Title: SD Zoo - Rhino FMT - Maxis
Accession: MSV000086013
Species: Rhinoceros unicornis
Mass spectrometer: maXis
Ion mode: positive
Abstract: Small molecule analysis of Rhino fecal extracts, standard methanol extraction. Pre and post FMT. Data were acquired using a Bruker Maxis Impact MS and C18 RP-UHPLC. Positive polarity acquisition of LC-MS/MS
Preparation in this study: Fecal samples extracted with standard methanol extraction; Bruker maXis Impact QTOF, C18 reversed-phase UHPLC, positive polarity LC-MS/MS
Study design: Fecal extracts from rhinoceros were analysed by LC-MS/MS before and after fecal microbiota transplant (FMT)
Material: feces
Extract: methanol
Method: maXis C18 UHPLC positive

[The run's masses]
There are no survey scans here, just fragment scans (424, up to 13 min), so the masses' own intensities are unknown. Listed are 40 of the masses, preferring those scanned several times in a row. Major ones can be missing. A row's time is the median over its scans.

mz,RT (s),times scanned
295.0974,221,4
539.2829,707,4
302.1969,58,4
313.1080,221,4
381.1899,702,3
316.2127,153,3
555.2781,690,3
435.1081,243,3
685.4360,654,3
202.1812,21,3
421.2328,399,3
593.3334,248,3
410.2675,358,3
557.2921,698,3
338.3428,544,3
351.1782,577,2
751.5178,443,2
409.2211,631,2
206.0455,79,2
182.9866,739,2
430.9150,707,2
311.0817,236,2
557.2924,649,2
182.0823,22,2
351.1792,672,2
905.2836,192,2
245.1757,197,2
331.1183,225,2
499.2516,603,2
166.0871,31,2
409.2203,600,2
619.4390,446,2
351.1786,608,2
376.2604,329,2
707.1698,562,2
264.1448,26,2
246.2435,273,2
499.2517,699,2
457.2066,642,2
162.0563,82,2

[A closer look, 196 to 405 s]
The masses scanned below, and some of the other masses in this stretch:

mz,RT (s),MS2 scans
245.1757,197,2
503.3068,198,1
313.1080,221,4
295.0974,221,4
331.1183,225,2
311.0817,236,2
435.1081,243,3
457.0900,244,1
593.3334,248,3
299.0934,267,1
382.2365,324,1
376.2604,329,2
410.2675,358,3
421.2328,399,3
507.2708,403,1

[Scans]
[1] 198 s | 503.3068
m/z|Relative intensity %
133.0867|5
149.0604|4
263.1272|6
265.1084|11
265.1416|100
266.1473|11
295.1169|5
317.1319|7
Tentative composition C22H47O12+. This ion alone may not settle the call.

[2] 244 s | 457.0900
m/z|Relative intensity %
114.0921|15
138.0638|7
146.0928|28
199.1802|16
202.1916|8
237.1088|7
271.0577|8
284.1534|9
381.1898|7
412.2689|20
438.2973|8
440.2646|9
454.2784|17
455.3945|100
Ion formula C24H18NaO8+; adduct and structure open. This ion alone may not settle the call. Some main peaks are unassigned, so the spectrum may be mixed.

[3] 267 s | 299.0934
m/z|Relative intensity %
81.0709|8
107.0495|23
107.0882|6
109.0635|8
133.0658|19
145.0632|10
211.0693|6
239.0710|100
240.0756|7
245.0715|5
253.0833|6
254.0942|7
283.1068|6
Likely formula C17H14O5 ([M+H]+, ion C17H15O5+).

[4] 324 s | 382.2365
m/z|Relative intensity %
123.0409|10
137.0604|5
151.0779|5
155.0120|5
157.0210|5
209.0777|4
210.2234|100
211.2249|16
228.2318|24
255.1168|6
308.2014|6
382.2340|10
Tentative composition C17H37NO6P+.

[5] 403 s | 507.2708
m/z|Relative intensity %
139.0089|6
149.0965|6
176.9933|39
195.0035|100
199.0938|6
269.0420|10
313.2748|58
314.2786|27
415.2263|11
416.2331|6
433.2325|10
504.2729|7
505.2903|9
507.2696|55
Probably LPG 16:0, C22H45O9P, as [M+Na]+.

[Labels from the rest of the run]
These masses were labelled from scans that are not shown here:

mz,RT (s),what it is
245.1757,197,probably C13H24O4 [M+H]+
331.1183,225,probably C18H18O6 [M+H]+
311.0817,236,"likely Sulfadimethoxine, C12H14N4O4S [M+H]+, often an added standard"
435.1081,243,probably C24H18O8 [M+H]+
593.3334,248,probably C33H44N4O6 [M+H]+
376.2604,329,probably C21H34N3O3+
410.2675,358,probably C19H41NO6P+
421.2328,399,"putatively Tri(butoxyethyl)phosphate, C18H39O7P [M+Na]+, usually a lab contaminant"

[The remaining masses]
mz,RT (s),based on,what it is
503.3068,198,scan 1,tentatively C22H47O12+
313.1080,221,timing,probably [M+H-H2O]+ of the molecule that gives 331.1183 (C18H18O6)
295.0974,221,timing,probably [M+H-2H2O]+ of the molecule that gives 331.1183 (C18H18O6)
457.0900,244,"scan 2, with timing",probably [M+Na]+ of the molecule that gives 435.1081 (C24H18O8)
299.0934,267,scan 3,probably C17H14O5 [M+H]+
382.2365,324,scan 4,tentatively C17H37NO6P+
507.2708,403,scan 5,"likely LPG 16:0, C22H45O9P [M+Na]+"

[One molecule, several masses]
- At 225 s, 3 masses probably come from one molecule, C18H18O6: 331.1183 [M+H]+, 313.1080 [M+H-H2O]+ and 295.0974 [M+H-2H2O]+.
- At 243 s, 2 masses probably come from one molecule, C24H18O8: 435.1081 [M+H]+ and 457.0900 [M+Na]+.